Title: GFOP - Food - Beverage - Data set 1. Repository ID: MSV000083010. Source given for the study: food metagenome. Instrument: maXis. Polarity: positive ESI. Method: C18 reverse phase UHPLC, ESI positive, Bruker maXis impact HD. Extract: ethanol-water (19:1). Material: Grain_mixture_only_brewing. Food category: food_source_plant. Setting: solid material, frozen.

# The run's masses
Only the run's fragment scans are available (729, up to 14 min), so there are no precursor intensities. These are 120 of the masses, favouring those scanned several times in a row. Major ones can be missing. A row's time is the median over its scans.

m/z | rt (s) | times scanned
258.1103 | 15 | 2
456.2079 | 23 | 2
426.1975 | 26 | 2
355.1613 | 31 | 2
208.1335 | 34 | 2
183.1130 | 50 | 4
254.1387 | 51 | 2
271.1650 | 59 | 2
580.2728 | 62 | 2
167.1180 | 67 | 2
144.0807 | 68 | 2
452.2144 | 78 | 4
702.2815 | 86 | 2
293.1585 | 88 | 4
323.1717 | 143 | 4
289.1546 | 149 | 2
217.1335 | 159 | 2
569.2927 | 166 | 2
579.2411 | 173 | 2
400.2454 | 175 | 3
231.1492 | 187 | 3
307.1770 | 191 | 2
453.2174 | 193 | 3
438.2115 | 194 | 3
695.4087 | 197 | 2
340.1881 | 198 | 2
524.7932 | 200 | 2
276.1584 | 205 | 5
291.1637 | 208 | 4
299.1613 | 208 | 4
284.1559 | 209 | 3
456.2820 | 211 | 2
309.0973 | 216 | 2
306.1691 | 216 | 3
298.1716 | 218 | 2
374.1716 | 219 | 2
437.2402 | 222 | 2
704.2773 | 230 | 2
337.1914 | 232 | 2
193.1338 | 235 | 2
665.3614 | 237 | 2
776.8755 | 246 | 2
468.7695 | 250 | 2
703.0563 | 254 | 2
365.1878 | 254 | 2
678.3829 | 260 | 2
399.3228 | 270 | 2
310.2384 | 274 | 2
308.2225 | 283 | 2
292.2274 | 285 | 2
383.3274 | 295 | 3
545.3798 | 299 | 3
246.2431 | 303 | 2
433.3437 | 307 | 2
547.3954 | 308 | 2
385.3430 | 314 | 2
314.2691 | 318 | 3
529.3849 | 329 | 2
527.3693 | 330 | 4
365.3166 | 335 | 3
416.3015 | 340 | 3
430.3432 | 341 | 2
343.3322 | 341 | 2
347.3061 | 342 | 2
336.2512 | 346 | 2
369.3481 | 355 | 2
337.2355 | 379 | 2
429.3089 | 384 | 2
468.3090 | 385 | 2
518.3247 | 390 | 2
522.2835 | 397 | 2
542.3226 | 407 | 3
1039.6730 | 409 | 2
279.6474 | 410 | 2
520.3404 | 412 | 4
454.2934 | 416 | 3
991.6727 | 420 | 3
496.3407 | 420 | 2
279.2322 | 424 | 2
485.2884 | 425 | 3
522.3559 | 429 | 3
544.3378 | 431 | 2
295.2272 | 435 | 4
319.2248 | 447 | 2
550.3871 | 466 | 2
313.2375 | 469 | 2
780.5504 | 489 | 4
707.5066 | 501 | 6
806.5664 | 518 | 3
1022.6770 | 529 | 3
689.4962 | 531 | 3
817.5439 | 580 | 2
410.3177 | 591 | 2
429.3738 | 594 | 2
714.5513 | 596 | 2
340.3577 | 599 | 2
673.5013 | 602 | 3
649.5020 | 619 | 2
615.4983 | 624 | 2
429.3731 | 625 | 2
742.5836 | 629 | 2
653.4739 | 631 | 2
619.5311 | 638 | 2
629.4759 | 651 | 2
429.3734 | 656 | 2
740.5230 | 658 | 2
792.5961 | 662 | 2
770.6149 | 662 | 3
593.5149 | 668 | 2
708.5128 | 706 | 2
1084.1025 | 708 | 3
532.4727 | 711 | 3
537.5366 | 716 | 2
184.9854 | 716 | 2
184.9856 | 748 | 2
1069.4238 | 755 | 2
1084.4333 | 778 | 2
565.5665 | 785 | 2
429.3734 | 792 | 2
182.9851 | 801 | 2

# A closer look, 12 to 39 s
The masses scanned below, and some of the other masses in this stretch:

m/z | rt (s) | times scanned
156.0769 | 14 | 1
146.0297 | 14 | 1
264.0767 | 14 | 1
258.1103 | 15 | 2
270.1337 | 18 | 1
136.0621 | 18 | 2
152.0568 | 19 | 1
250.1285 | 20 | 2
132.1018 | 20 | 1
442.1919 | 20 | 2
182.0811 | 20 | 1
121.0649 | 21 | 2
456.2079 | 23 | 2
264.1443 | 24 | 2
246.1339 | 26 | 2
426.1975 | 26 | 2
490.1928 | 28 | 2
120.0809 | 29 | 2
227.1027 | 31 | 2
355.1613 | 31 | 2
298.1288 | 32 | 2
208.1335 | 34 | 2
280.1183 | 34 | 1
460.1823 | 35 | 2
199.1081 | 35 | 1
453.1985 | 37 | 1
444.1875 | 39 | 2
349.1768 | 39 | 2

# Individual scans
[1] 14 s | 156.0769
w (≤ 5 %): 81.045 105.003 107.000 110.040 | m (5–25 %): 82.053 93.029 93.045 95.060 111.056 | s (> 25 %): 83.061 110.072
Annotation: Neutral formula C6H9N3O2 ([M+H]+); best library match histidine, SMILES NC(Cc1cnc[nH]1)C(=O)O. Regioisomers cannot be ruled out by MS2.
Peaks: 81.045: C4H5N2+ from *Cc1cnc[nH]1 | 83.061: C4H7N2+ from *Cc1cnc[nH]1 | 93.045: C5H5N2+ (CH5NO2 lost) | 95.060: C5H7N2+ (CH3NO2 lost) | 110.072: C5H8N3+ histidine immonium | 111.056: C5H7N2O+ (CH3NO lost)

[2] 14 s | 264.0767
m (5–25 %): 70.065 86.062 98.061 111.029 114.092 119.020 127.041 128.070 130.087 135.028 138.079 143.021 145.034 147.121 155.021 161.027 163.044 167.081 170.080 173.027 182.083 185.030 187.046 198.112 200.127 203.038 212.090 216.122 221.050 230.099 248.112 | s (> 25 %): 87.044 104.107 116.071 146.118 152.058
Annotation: Small ions: 130.087 C6H12NO2+, 116.071 C5H10NO2+, 114.092 C6H12NO+, 104.107 C5H14NO+, 98.061 C5H8NO+, 70.065 C4H8N+.

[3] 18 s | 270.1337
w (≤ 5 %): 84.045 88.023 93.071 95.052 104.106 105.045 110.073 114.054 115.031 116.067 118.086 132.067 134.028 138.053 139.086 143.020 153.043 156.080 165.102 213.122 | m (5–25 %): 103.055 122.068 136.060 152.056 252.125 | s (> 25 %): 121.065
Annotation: Tentative composition C13H20NO5+. This spectrum alone may not be enough to confirm it.
Peaks: 103.055: C8H7+ | 118.086: C5H12NO2+ | 121.065: C8H9O+ | 152.056: C4H10NO5+

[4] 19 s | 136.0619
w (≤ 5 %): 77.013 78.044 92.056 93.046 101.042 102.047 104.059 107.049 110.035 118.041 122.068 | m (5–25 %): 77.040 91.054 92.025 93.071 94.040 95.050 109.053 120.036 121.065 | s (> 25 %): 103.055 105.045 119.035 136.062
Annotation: Ion formula C5H6N5+; adduct and structure open.

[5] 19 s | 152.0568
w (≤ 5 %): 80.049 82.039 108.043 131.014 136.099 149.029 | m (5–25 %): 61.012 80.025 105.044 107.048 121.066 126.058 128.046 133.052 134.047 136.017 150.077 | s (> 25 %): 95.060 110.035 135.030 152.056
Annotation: Ion formula C5H6N5O+; adduct and structure open.
Peaks: 80.025: C3H2N3+ (C2H4N2O lost) | 82.039: C3H4N3+ (C2H2N2O lost) | 110.035: C4H4N3O+ (CH2N2 lost) | 134.047: C5H4N5+ (H2O lost) | 135.030: C5H3N4O+ (NH3 lost) | 152.056: C5H6N5O+ precursor

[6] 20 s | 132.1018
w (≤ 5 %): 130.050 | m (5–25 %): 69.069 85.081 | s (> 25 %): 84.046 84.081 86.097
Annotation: Tentatively Leucine, CC(C)CC(N)C(=O)O or a related isomer (C6H13NO2, [M+H]+). Class: Carboxylic acids and derivatives.
Peaks: 69.069: C5H9+ (CH5NO2 lost) | 84.081: C5H10N+ (CH4O2 lost) | 86.097: C5H12N+ (CH2O2 lost)

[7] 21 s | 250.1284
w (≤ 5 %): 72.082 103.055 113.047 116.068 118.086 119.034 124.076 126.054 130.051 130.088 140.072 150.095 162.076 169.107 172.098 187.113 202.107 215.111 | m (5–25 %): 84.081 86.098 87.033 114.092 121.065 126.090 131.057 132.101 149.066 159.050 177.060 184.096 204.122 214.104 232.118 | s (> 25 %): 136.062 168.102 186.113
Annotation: [M+H]+ of C10H19NO6; best candidate, uncertain: CCOC1OC(CO)C(O)C(O)C1NC(C)=O. Class: Organooxygen compounds. A better scan would help confirm this.
Peaks: 84.081: C5H10N+ | 114.092: C6H12NO+ | 121.065: C8H9O+ | 140.072: C7H10NO2+ | 162.076: C6H12NO4+ (C4H8O2 lost) | 168.102: C9H14NO2+ | 186.113: C9H16NO3+ (CH2O2 + H2O lost) | 232.118: C10H18NO5+ (H2O lost)
Ranked candidates for C10H19NO6 [M+H]+: 0.58 CCOC1OC(CO)C(O)C(O)C1NC(C)=O | 0.42 other

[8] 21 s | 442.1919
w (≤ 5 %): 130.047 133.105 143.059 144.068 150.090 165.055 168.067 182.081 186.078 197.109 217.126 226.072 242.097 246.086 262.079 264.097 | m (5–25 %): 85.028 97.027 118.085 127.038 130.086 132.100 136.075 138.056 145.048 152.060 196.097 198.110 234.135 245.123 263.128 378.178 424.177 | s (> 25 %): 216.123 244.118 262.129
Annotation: Ion C17H32NO12+, likely [M+H]+ of C17H31NO12; structure open.
Peaks: 85.028: C4H5O2+ | 118.085: C5H12NO2+ | 127.038: C6H7O3+ | 130.086: C6H12NO2+ | 136.075: C8H10NO+ | 138.056: C7H8NO2+ | 165.055: C9H9O3+ | 196.097: C10H14NO3+ | 216.123: C10H18NO4+ | 234.135: C10H20NO5+ | 244.118: C11H18NO5+ | 262.129: C11H20NO6+ | 263.128: C15H19O4+ | 378.178: C16H28NO9+ (CH2O2 + H2O lost)

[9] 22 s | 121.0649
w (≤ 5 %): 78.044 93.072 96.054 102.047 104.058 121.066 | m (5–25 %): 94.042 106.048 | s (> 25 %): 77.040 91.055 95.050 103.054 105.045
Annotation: Ion formula C8H9O+; adduct and structure open. May be an in-source fragment. Some main peaks are unassigned, so the spectrum may be mixed.

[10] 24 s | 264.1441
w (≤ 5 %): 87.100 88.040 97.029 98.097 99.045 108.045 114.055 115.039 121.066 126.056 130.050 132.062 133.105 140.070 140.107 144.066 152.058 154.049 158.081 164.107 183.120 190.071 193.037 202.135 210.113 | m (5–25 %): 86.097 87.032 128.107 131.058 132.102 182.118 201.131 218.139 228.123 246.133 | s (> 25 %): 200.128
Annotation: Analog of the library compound (CC(C)(C)C(N)C(=O)OCC(=O)C(O)C(O)C(O)CO); mass difference -30.0106, -CH2O. So [M+H]+ of C11H21NO6. The scaffold is a hypothesis.
Peaks: 86.097: C5H12N+ | 97.029: C5H5O2+ | 98.097: C6H12N+ | 126.056: C6H8NO2+ | 128.107: C7H14NO+ | 132.102: C6H14NO2+ | 140.107: C8H14NO+ | 164.107: C10H14NO+ | 182.118: C10H16NO2+ | 200.128: C10H18NO3+ (CH2O2 + H2O lost) | 210.113: C11H16NO3+ (3 H2O lost) | 218.139: C10H20NO4+ (CH2O2 lost) | 228.123: C11H18NO4+ (2 H2O lost) | 246.133: C11H20NO5+ (H2O lost)

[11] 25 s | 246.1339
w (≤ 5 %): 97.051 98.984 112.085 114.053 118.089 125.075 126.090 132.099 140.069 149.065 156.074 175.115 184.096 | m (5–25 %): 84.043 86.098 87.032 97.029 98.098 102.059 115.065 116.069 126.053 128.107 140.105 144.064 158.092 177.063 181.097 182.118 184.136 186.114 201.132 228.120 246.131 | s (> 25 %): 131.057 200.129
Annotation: Comes out with scan 10, and together they fit one molecule, C11H21NO6, as [M+H]+ there and [M+H-H2O]+ here. That would make the ion C11H20NO5+.
Peaks: 97.029: C5H5O2+ | 128.107: C7H14NO+ | 182.118: C10H16NO2+ (CH2O2 + H2O lost) | 186.114: C9H16NO3+ (C2H4O2 lost) | 200.129: C10H18NO3+ (CH2O2 lost)

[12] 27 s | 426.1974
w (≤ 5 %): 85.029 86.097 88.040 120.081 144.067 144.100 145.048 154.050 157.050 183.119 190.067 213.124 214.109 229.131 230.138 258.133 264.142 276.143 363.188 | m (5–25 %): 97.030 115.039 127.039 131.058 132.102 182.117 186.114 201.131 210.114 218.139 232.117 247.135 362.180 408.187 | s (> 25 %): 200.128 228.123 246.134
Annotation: Ion C17H32NO11+, likely [M+H]+ of C17H31NO11; structure open.
Peaks: 115.039: C5H7O3+ | 127.039: C6H7O3+ | 132.102: C6H14NO2+ | 157.050: C7H9O4+ | 182.117: C10H16NO2+ | 200.128: C10H18NO3+ | 210.114: C11H16NO3+ | 218.139: C10H20NO4+ | 228.123: C11H18NO4+ | 246.134: C11H20NO5+ | 362.180: C16H28NO8+ (CH2O2 + H2O lost) | 408.187: C17H30NO10+ (H2O lost)

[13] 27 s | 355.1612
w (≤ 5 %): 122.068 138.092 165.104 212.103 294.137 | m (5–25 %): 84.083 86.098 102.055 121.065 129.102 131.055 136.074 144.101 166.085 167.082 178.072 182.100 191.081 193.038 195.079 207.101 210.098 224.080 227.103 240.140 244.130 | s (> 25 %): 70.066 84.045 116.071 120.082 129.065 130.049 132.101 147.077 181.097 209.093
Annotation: Ion C15H23N4O6+, likely [M+H]+ of C15H22N4O6; structure open.
Peaks: 70.066: C4H8N+ | 84.045: C4H6NO+ | 86.098: C5H12N+ | 102.055: C4H8NO2+ | 116.071: C5H10NO2+ | 120.082: C8H10N+ | 121.065: C8H9O+ | 129.102: C6H13N2O+ | 130.049: C5H8NO3+ | 132.101: C6H14NO2+ | 138.092: C8H12NO+ | 144.101: C7H14NO2+ | 147.077: C5H11N2O3+ | 166.085: C7H10N4O+• | 167.082: C8H11N2O2+ | 178.072: C6H12NO5+ | 181.097: C9H13N2O2+ | 191.081: C10H11N2O2+ | 195.079: C12H9N3+• | 209.093: C10H13N2O3+ | 212.103: C9H14N3O3+ | 227.103: C10H15N2O4+ | 244.130: C10H18N3O4+
Ranked candidates: 0.19 NC(=O)CCC(NC(=O)C1CCCN1C(=O)C1CCC(=O)N1)C(=O)O as [M+H]+ (in silico) | 0.09 Glu-Pro-Gln, NC(=O)CCC(NC(=O)C1CCCN1C(=O)C(N)CCC(=O)O)C(=O)O as [M+H-H2O]+ | 0.72 other

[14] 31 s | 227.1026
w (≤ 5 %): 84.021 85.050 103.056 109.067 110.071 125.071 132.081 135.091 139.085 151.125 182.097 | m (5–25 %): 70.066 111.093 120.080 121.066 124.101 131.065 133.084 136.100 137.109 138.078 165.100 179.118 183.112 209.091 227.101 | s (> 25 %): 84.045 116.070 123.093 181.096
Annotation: Ion C10H15N2O4+, likely [M+H]+ of C10H14N2O4; structure open. Class: Carboxylic acids and derivatives. A better scan would help confirm this.
Peaks: 70.066: C4H8N+ | 84.045: C4H6NO+ | 116.070: C5H10NO2+ | 120.080: C8H10N+ | 123.093: C7H11N2+ | 125.071: C6H9N2O+ | 132.081: C9H10N+ (CH5NO4 lost) | 227.101: C10H15N2O4+ precursor

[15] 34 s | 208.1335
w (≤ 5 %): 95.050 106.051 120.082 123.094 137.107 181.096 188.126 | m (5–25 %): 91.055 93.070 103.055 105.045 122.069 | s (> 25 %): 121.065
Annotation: Ion formula C12H18NO2+; adduct and structure open.
Peaks: 91.055: C7H7+ | 93.070: C7H9+ | 103.055: C8H7+ | 121.065: C8H9O+ (C4H9NO lost)

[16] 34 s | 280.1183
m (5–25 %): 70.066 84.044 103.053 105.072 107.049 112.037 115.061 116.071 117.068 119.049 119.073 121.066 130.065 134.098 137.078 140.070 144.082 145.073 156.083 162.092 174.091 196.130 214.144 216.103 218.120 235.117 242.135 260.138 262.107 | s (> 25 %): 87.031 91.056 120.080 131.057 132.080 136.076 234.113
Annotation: Ion C14H18NO5+, likely [M+H]+ of C14H17NO5; structure open. Class: Carboxylic acids and derivatives.
Peaks: 70.066: C4H8N+ | 84.044: C4H6NO+ | 107.049: C7H7O+ | 116.071: C5H10NO2+ | 119.049: C8H7O+ | 120.080: C8H10N+ | 121.066: C8H9O+ | 130.065: C9H8N+ | 136.076: C8H10NO+ | 140.070: C7H10NO2+ | 144.082: C10H10N+ | 162.092: C10H12NO+ | 174.091: C11H12NO+ | 216.103: C13H14NO2+ (CH2O2 + H2O lost) | 234.113: C13H16NO3+ (CH2O2 lost) | 262.107: C14H16NO4+ (H2O lost)

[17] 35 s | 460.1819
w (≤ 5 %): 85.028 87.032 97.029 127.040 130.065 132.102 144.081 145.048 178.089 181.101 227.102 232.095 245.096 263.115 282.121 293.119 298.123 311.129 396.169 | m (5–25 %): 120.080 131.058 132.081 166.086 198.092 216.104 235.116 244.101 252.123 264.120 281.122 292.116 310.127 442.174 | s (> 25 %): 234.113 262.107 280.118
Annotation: Ion C20H30NO11+, likely [M+H]+ of C20H29NO11; structure open.
Peaks: 120.080: C8H10N+ | 127.040: C6H7O3+ | 132.081: C9H10N+ | 144.081: C10H10N+ | 166.086: C9H12NO2+ | 198.092: C13H12NO+ | 234.113: C13H16NO3+ | 252.123: C13H18NO4+ | 262.107: C14H16NO4+ | 280.118: C14H18NO5+

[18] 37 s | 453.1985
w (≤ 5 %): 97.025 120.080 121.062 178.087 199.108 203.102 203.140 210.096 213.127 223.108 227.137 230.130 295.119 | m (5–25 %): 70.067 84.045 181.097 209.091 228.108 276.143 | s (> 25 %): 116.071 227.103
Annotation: Ion formula C20H29N4O8+; adduct and structure open.
Peaks: 84.045: C4H6NO+ | 116.071: C5H10NO2+ | 121.062: C3H9N2O3+ | 178.087: C10H12NO2+ | 181.097: C9H13N2O2+ | 227.103: C10H15N2O4+

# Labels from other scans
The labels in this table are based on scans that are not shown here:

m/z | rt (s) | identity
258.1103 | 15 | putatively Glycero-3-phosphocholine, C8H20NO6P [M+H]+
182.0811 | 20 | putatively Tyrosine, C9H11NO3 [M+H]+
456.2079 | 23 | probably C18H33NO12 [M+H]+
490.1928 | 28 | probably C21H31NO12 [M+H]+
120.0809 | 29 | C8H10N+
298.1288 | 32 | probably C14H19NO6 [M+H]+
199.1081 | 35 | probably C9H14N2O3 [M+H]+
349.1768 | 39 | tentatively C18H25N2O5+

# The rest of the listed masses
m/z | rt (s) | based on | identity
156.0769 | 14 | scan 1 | putatively histidine, C6H9N3O2 [M+H]+
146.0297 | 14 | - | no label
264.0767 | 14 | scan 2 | no label
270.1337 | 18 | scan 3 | tentatively C13H20NO5+
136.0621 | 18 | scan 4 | probably C5H6N5+
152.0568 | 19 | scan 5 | C5H6N5O+
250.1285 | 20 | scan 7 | tentatively CCOC1OC(CO)C(O)C(O)C1NC(C)=O, C10H19NO6 [M+H]+
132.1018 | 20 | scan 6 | tentatively Leucine or an isomer, C6H13NO2 [M+H]+
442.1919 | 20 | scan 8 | probably C17H31NO12 [M+H]+
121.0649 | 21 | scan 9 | probably C8H9O+ (the spectrum may be mixed)
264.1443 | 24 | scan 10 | probably C11H21NO6 [M+H]+
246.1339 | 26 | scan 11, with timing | probably [M+H-H2O]+ of the molecule that gives 264.1443 (C11H21NO6)
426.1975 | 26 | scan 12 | probably C17H31NO11 [M+H]+
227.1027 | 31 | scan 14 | probably C10H14N2O4 [M+H]+
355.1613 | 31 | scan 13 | probably C15H22N4O6 [M+H]+
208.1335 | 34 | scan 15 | C12H18NO2+
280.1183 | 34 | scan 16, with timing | probably [M+H-H2O]+ of the molecule that gives 298.1288 (C14H19NO6)
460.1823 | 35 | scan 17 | probably C20H29NO11 [M+H]+
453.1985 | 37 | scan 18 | C20H29N4O8+
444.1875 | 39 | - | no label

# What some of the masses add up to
- At 24 s, 2 masses probably come from one molecule, C11H21NO6: 264.1443 [M+H]+ and 246.1339 [M+H-H2O]+.
- At 32 s, 2 masses probably come from one molecule, C14H19NO6: 298.1288 [M+H]+ and 280.1183 [M+H-H2O]+.